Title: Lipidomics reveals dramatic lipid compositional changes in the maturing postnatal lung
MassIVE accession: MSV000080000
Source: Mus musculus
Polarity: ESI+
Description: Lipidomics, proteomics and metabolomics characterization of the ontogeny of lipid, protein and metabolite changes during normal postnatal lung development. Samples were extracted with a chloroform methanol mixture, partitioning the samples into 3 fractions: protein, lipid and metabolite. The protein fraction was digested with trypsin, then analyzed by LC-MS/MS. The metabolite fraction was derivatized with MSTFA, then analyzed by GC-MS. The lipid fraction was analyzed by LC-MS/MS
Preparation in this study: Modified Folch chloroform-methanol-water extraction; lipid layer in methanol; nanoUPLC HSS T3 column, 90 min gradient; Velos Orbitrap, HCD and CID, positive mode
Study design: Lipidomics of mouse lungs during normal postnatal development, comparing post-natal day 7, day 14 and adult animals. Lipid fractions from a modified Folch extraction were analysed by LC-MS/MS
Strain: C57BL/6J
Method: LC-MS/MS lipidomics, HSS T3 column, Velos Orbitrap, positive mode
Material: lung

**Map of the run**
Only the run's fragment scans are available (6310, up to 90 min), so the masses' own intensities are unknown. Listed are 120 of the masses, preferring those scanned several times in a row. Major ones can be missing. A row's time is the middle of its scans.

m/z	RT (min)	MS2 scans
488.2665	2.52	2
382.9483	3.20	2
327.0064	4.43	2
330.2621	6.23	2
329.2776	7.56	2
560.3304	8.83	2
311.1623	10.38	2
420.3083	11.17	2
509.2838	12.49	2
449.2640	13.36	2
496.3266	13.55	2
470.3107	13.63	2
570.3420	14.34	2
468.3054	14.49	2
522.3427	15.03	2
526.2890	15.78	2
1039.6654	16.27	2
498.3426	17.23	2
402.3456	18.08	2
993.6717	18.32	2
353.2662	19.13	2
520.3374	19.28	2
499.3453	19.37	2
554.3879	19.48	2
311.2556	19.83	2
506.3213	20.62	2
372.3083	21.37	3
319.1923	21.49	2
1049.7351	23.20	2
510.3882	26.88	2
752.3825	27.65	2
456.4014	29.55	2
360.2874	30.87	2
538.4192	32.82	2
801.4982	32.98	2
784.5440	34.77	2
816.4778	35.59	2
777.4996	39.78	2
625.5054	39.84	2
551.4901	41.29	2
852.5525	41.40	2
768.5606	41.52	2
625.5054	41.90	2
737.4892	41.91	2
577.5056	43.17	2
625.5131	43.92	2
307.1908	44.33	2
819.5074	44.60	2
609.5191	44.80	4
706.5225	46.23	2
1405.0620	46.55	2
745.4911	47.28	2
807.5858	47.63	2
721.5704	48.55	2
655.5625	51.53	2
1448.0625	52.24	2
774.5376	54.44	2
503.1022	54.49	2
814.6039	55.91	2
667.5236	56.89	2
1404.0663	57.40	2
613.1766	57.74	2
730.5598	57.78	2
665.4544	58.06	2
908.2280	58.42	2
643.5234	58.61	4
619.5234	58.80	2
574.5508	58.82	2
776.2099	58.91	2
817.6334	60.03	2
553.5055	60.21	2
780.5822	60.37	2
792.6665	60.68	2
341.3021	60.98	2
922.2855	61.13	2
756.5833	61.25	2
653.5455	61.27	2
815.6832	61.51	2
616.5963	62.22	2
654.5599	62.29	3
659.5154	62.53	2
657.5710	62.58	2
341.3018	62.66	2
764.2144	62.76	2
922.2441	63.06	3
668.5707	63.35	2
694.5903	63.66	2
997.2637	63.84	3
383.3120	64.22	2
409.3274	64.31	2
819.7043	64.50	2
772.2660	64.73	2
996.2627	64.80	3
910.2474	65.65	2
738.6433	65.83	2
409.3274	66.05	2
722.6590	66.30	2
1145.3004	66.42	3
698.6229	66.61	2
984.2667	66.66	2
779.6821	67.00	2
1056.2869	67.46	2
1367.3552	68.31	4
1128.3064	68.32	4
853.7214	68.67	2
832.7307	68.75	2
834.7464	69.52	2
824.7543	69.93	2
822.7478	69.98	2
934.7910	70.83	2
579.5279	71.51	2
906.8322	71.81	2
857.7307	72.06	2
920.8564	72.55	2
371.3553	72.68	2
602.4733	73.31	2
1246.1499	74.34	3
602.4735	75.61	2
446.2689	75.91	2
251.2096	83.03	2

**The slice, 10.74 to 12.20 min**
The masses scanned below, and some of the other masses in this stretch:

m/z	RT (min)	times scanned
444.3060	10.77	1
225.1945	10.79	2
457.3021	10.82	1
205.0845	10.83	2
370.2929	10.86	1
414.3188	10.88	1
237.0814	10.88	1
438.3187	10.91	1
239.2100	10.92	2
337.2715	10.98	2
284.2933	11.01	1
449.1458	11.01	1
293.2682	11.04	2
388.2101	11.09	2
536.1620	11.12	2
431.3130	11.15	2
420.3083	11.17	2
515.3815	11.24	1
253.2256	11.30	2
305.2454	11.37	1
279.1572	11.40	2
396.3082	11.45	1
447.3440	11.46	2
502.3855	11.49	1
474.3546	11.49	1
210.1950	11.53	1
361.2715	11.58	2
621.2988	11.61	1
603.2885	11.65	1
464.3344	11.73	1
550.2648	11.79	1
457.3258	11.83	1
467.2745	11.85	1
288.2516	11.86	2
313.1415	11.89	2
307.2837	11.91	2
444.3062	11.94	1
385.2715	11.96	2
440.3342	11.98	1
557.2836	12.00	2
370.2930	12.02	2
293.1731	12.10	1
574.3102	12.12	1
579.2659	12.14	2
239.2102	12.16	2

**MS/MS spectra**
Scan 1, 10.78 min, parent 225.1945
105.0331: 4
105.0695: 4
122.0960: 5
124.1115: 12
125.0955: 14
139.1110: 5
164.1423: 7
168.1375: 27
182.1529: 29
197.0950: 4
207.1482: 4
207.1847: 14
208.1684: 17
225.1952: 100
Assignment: Likely formula C13H24N2O ([M+H]+, ion C13H25N2O+).
Peaks: 105.0331 = C7H5O+; 105.0695 = C8H9+; 122.0960 = C8H12N+; 124.1115 = C8H14N+; 125.0955 = C8H13O+; 139.1110 = C9H15O+ (loss of C4H10N2); 164.1423 = C11H18N+ (loss of C2H7NO); 168.1375 = C10H18NO+ (loss of C3H7N); 182.1529 = C11H20NO+ (loss of C2H5N); 207.1847 = C13H23N2+ (loss of H2O); 208.1684 = C13H22NO+ (loss of NH3); 225.1952 = precursor

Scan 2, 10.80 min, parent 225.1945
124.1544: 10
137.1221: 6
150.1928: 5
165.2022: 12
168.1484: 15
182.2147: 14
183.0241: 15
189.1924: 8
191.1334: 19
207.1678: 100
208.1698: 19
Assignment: The ion is C13H25N2O+. A better scan would help confirm this. Some main peaks are unassigned, so the spectrum may be mixed.

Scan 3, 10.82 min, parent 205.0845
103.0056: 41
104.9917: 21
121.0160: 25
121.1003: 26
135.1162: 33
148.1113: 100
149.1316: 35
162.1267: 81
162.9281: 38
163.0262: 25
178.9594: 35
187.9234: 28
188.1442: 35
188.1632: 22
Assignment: Small ions: 121.1003 C9H13+.

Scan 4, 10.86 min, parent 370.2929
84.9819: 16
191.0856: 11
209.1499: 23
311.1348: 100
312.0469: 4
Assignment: Best ion formula, uncertain: C21H40NO4+. A better scan would help confirm this. Some main peaks are unassigned, so the spectrum may be mixed.

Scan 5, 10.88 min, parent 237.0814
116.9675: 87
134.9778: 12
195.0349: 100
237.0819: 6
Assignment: Likely inorganic or metal-containing ion.

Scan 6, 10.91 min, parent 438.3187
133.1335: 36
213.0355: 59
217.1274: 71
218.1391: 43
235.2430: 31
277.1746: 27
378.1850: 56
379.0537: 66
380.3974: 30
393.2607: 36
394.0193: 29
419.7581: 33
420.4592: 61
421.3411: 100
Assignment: Losses from the precursor: C2H7N to 393.2607, C8H13NO5 to 235.2430. Small ions: 133.1335 C6H17N2O+.

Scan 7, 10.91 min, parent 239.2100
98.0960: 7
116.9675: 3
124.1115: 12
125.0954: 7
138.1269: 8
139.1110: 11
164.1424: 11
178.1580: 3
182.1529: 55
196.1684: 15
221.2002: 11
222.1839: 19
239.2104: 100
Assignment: Likely formula C14H26N2O ([M+H]+, ion C14H27N2O+).
Peaks: 98.0960 = C6H12N+; 124.1115 = C8H14N+; 125.0954 = C8H13O+; 138.1269 = C9H16N+; 139.1110 = C9H15O+; 164.1424 = C11H18N+ (loss of C3H9NO); 178.1580 = C12H20N+ (loss of C2H7NO); 182.1529 = C11H20NO+ (loss of C3H7N); 196.1684 = C12H22NO+ (loss of C2H5N); 221.2002 = C14H25N2+ (loss of H2O); 222.1839 = C14H24NO+ (loss of NH3); 239.2104 = precursor

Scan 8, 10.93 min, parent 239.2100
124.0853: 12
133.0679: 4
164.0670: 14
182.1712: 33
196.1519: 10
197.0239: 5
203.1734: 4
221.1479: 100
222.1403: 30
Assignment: The ion is C14H27N2O+. A better scan would help confirm this. Some main peaks are unassigned, so the spectrum may be mixed.

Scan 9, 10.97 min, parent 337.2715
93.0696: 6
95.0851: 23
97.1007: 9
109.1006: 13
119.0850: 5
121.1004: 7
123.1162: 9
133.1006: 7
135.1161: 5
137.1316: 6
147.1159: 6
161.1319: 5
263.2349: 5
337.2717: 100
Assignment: The ion is C21H37O3+.
Peaks: 93.0696 = C7H9+; 95.0851 = C7H11+; 97.1007 = C7H13+; 109.1006 = C8H13+; 119.0850 = C9H11+; 121.1004 = C9H13+; 123.1162 = C9H15+; 133.1006 = C10H13+; 135.1161 = C10H15+; 137.1316 = C10H17+; 147.1159 = C11H15+; 161.1319 = C12H17+; 263.2349 = C18H31O+ (loss of C3H6O2); 337.2717 = precursor

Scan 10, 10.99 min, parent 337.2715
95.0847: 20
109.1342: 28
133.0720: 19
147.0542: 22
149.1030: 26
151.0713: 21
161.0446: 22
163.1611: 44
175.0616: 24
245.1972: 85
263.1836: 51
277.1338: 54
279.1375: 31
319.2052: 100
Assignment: Best ion formula, uncertain: C21H37O3+. A better scan would help confirm this. Some main peaks are unassigned, so the spectrum may be mixed.

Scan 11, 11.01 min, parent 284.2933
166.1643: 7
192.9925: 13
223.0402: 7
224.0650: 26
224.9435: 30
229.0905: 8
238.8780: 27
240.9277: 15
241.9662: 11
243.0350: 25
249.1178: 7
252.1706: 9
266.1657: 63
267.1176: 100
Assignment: Best ion formula, uncertain: C18H38NO+. Some main peaks are unassigned, so the spectrum may be mixed.

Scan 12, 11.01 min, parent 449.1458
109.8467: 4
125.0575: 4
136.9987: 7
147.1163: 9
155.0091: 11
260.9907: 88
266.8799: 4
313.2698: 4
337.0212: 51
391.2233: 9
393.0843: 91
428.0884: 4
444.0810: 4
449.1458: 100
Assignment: Losses from the precursor: C4H8 to 393.0843. Small ions: 147.1163 C11H15+.

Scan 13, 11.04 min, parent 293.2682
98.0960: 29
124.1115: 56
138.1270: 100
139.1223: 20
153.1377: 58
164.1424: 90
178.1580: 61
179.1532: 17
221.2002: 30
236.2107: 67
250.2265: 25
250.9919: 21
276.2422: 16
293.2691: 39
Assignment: Likely formula C17H32N4 ([M+H]+, ion C17H33N4+).
Peaks: 98.0960 = C6H12N+; 124.1115 = C8H14N+; 138.1270 = C9H16N+; 139.1223 = C8H15N2+; 153.1377 = C9H17N2+; 164.1424 = C11H18N+; 178.1580 = C12H20N+; 179.1532 = C11H19N2+; 221.2002 = C14H25N2+ (loss of C3H8N2); 236.2107 = C14H26N3+ (loss of C3H7N); 250.2265 = C15H28N3+ (loss of C2H5N); 276.2422 = C17H30N3+ (loss of NH3); 293.2691 = precursor

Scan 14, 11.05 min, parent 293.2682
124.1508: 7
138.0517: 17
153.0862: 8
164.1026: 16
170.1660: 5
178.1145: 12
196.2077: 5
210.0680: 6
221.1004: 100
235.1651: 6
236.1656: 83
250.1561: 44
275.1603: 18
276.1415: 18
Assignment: The ion is C17H33N4+. A better scan would help confirm this. Some main peaks are unassigned, so the spectrum may be mixed.

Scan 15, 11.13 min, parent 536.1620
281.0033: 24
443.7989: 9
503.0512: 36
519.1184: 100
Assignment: Likely siloxane background ion. A better scan would help confirm this.

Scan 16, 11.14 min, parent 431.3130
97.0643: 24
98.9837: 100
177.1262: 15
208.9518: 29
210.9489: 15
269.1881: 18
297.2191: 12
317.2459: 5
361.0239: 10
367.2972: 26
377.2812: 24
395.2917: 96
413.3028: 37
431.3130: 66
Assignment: Likely CC(CCCC(C)C1CCC2C3C(O)CC4=CC(=O)CCC4(C)C3CCC12C)C(=O)O (C27H42O4, [M+H]+). Class: Steroids and steroid derivatives.
Structure candidates for C27H42O4 [M+H]+, most likely first: CC(CCCC(C)C1CCC2C3C(O)CC4=CC(=O)CCC4(C)C3CCC12C)C(=O)O, p=0.84; CC(CCCC(C)C1C(O)CC2C3CC=C4CC(=O)CCC4(C)C3CCC21C)C(=O)O, p=0.03; not listed, p=0.13
Peaks: 97.0643 = C6H9O+; 177.1262 = C12H17O+; 269.1881 = C19H25O+; 297.2191 = C21H29O+; 317.2459 = C21H33O2+ from *C(C)C1CCC2C3C(O)CC4=CC(=O)CCC4(C)C3CCC12C; 367.2972 = C26H39O+ (loss of CH2O2 + H2O); 377.2812 = C27H37O+ (loss of 3 H2O); 395.2917 = C27H39O2+ (loss of 2 H2O); 413.3028 = C27H41O3+ (loss of H2O); 431.3130 = precursor

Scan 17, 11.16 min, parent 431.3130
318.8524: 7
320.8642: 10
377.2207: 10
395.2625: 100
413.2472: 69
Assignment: The ion is C27H43O4+. A better scan would help confirm this. Some main peaks are unassigned, so the spectrum may be mixed.

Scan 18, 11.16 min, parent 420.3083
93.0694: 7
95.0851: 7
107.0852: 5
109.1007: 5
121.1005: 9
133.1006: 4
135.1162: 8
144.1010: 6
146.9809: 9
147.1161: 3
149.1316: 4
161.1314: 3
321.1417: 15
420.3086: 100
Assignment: Best ion formula, uncertain: C25H42NO4+. This spectrum alone may not be enough to confirm it.
Peaks: 93.0694 = C7H9+; 95.0851 = C7H11+; 107.0852 = C8H11+; 109.1007 = C8H13+; 121.1005 = C9H13+; 133.1006 = C10H13+; 135.1162 = C10H15+; 147.1161 = C11H15+; 149.1316 = C11H17+; 161.1314 = C12H17+; 420.3086 = precursor

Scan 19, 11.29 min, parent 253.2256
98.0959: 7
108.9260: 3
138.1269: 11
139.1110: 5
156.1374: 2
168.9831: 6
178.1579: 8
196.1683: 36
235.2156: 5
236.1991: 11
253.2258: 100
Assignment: The ion is C15H29N2O+.
Peaks: 98.0959 = C6H12N+; 138.1269 = C9H16N+; 139.1110 = C9H15O+; 156.1374 = C9H18NO+ (loss of C6H11N); 178.1579 = C12H20N+ (loss of C3H9NO); 196.1683 = C12H22NO+ (loss of C3H7N); 235.2156 = C15H27N2+ (loss of H2O); 236.1991 = C15H26NO+ (loss of NH3); 253.2258 = precursor

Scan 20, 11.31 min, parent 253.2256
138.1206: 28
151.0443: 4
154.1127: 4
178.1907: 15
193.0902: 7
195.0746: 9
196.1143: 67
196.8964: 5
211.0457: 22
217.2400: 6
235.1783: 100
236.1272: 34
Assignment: The ion is C15H29N2O+. A better scan would help confirm this. Some main peaks are unassigned, so the spectrum may be mixed.

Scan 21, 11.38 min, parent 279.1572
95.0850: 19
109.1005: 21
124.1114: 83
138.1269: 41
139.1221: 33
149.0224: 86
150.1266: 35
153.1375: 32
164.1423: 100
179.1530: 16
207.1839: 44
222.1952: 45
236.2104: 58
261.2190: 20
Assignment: Best ion formula, uncertain: C16H23O4+.

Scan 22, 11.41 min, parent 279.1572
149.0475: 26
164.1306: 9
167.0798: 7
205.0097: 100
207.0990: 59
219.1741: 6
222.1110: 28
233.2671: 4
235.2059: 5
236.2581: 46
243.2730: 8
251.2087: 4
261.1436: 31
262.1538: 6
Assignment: Best ion formula, uncertain: C16H23O4+. Some main peaks are unassigned, so the spectrum may be mixed.

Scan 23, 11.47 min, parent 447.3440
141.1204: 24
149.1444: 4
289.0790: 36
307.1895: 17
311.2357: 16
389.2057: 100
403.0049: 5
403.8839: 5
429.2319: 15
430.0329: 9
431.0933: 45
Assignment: Best ion formula, uncertain: C28H47O4+. Some main peaks are unassigned, so the spectrum may be mixed.

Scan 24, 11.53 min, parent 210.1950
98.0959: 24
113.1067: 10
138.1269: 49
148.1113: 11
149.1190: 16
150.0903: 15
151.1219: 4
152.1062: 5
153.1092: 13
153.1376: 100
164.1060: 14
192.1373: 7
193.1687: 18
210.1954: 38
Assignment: Likely formula C12H23N3 ([M+H]+, ion C12H24N3+).
Peaks: 98.0959 = C6H12N+; 113.1067 = C6H13N2+ (loss of C6H11N); 138.1269 = C9H16N+ (loss of C3H8N2); 149.1190 = C10H15N+•; 153.1376 = C9H17N2+ (loss of C3H7N); 193.1687 = C12H21N2+ (loss of NH3); 210.1954 = precursor

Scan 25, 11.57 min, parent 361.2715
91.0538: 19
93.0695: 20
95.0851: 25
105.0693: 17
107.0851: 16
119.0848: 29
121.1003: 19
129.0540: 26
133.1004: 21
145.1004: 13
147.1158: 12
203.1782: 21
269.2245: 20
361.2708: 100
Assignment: The ion is C23H37O3+.
Peaks: 91.0538 = C7H7+; 93.0695 = C7H9+; 95.0851 = C7H11+; 105.0693 = C8H9+; 107.0851 = C8H11+; 119.0848 = C9H11+; 121.1003 = C9H13+; 129.0540 = C6H9O3+; 133.1004 = C10H13+; 145.1004 = C11H13+; 147.1158 = C11H15+; 203.1782 = C15H23+; 269.2245 = C20H29+ (loss of C3H8O3); 361.2708 = precursor

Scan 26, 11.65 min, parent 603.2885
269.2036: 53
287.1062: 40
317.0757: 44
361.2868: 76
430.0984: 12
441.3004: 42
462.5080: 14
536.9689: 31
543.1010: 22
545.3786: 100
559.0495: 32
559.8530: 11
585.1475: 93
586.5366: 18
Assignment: Best ion formula, uncertain: C34H44NaO8+. Some main peaks are unassigned, so the spectrum may be mixed.

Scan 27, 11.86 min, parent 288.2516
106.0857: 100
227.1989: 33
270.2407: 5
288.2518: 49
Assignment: Likely Lauryl diethanolamide, CCCCCCCCCCCC(=O)N(CCO)CCO or a close isomer (C16H33NO3, [M+H]+). Class: Fatty Acyls.
Structure candidates for C16H33NO3 [M+H]+, most likely first: Lauryl diethanolamide, CCCCCCCCCCCC(=O)N(CCO)CCO, p=0.43; not listed, p=0.57
Peaks: 106.0857 = C4H12NO2+; 227.1989 = C14H27O2+ (loss of C2H7NO); 270.2407 = C16H32NO2+ (loss of H2O); 288.2518 = precursor

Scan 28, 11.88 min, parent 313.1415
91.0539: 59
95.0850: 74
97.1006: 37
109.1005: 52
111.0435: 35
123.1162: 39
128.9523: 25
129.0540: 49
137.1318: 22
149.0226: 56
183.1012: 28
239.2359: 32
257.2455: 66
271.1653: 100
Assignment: Best ion formula, uncertain: C19H21O4+. This spectrum alone may not be enough to confirm it.
Peaks: 91.0539 = C7H7+; 95.0850 = C7H11+; 97.1006 = C7H13+; 109.1005 = C8H13+; 111.0435 = C6H7O2+; 123.1162 = C9H15+; 129.0540 = C6H9O3+; 149.0226 = C8H5O3+; 183.1012 = C10H15O3+

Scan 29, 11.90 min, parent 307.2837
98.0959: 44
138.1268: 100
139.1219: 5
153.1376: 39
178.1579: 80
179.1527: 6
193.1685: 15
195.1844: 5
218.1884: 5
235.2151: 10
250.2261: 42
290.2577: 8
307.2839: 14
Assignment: Likely formula C18H34N4 ([M+H]+, ion C18H35N4+).
Structure candidates for C18H34N4 [M+H]+, most likely first: CC1(C)CC(=NN=C2CC(C)(C)NC(C)(C)C2)CC(C)(C)N1, p=0.22; CCC1CC(=NN=C2CC(C)(C)NC(C)(C)C2)CC(C)(C)N1, p=0.09; not listed, p=0.69
Peaks: 98.0959 = C6H12N+; 138.1268 = C9H16N+; 139.1219 = C8H15N2+; 153.1376 = C9H17N2+; 178.1579 = C12H20N+; 179.1527 = C11H19N2+; 193.1685 = C12H21N2+; 195.1844 = C12H23N2+; 218.1884 = C15H24N+ (loss of C3H11N3); 235.2151 = C15H27N2+ (loss of C3H8N2); 250.2261 = C15H28N3+ (loss of C3H7N); 290.2577 = C18H32N3+ (loss of NH3); 307.2839 = precursor

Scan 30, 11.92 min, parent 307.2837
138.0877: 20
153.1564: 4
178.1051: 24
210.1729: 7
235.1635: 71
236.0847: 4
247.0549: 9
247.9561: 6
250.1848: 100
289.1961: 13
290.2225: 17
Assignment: The ion is C18H35N4+. A better scan would help confirm this. Some main peaks are unassigned, so the spectrum may be mixed.

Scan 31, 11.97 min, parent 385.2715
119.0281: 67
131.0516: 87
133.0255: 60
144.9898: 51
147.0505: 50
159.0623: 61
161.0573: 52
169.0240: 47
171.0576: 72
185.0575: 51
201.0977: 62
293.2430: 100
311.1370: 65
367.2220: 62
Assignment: The ion is C25H37O3+. A better scan would help confirm this. Some main peaks are unassigned, so the spectrum may be mixed.

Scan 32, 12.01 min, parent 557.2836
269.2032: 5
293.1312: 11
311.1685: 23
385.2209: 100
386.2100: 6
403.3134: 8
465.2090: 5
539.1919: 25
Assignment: Best ion formula, uncertain: C28H46O9P+. A better scan would help confirm this.

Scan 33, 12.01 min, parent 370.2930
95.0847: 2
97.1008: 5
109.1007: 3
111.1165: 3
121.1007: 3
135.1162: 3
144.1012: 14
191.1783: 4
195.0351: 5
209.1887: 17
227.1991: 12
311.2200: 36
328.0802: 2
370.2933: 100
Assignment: The ion is C21H40NO4+. Class: Fatty Acyls.
Peaks: 95.0847 = C7H11+; 97.1008 = C7H13+; 109.1007 = C8H13+; 111.1165 = C8H15+; 121.1007 = C9H13+; 135.1162 = C10H15+; 144.1012 = C7H14NO2+; 191.1783 = C14H23+; 209.1887 = C14H25O+; 227.1991 = C14H27O2+; 311.2200 = C18H31O4+ (loss of C3H9N); 370.2933 = precursor

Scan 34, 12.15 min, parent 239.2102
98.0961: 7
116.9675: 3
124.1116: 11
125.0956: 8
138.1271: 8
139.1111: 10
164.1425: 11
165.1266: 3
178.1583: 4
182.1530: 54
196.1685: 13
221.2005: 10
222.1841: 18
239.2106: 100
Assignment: Likely formula C14H26N2O ([M+H]+, ion C14H27N2O+).
Peaks: 98.0961 = C6H12N+; 124.1116 = C8H14N+; 125.0956 = C8H13O+; 138.1271 = C9H16N+; 139.1111 = C9H15O+; 164.1425 = C11H18N+ (loss of C3H9NO); 165.1266 = C11H17O+ (loss of C3H10N2); 178.1583 = C12H20N+ (loss of C2H7NO); 182.1530 = C11H20NO+ (loss of C3H7N); 196.1685 = C12H22NO+ (loss of C2H5N); 221.2005 = C14H25N2+ (loss of H2O); 222.1841 = C14H24NO+ (loss of NH3); 239.2106 = precursor

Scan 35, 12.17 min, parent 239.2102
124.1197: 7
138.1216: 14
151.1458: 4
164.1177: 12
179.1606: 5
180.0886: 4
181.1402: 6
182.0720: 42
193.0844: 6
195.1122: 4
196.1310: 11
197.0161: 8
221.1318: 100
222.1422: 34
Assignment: The ion is C14H27N2O+. A better scan would help confirm this. Some main peaks are unassigned, so the spectrum may be mixed.

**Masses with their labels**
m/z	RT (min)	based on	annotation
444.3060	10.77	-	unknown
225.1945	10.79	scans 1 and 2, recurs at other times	probably C13H24N2O [M+H]+ (perhaps background, or a peak's tail)
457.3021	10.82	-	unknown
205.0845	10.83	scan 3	unknown
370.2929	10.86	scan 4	tentatively C21H40NO4+ (the spectrum may be mixed)
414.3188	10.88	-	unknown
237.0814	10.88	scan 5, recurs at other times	probably an inorganic or metal-containing ion (perhaps background, or a peak's tail)
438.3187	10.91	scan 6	unknown
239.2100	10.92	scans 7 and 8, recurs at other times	probably C14H26N2O [M+H]+ (perhaps background, or a peak's tail)
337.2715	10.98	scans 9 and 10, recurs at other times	C21H37O3+ (perhaps background, or a peak's tail)
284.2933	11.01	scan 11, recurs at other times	tentatively C18H38NO+ (the spectrum may be mixed) (perhaps background, or a peak's tail)
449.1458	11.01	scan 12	unknown
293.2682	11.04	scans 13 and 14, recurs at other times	probably C17H32N4 [M+H]+ (perhaps background, or a peak's tail)
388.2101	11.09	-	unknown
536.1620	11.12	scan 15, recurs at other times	probably a siloxane background ion (perhaps background, or a peak's tail)
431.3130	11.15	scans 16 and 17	likely CC(CCCC(C)C1CCC2C3C(O)CC4=CC(=O)CCC4(C)C3CCC12C)C(=O)O, C27H42O4 [M+H]+
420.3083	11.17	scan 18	tentatively C25H42NO4+
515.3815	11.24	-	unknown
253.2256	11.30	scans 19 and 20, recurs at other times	C15H29N2O+ (perhaps background, or a peak's tail)
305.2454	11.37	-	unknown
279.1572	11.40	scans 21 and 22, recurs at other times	tentatively C16H23O4+ (perhaps background, or a peak's tail)
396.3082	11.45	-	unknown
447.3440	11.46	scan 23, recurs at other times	tentatively C28H47O4+ (the spectrum may be mixed) (perhaps background, or a peak's tail)
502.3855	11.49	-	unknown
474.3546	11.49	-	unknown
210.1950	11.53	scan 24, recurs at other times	probably C12H23N3 [M+H]+ (perhaps background, or a peak's tail)
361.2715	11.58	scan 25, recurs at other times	C23H37O3+ (perhaps background, or a peak's tail)
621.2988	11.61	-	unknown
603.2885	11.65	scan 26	tentatively C34H44NaO8+ (the spectrum may be mixed)
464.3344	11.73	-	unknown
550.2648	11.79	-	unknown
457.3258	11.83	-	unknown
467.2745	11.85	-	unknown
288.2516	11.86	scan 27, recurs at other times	likely Lauryl diethanolamide or an isomer, C16H33NO3 [M+H]+, usually a lab contaminant (perhaps background, or a peak's tail)
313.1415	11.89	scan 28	tentatively C19H21O4+
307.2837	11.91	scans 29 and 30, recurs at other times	probably C18H34N4 [M+H]+ (perhaps background, or a peak's tail)
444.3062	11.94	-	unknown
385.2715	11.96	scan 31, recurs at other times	probably C25H37O3+ (the spectrum may be mixed) (perhaps background, or a peak's tail)
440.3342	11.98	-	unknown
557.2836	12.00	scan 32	tentatively C28H46O9P+
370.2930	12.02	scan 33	C21H40NO4+
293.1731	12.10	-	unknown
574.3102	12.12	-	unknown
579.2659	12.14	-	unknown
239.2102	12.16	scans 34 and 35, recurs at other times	probably C14H26N2O [M+H]+ (perhaps background, or a peak's tail)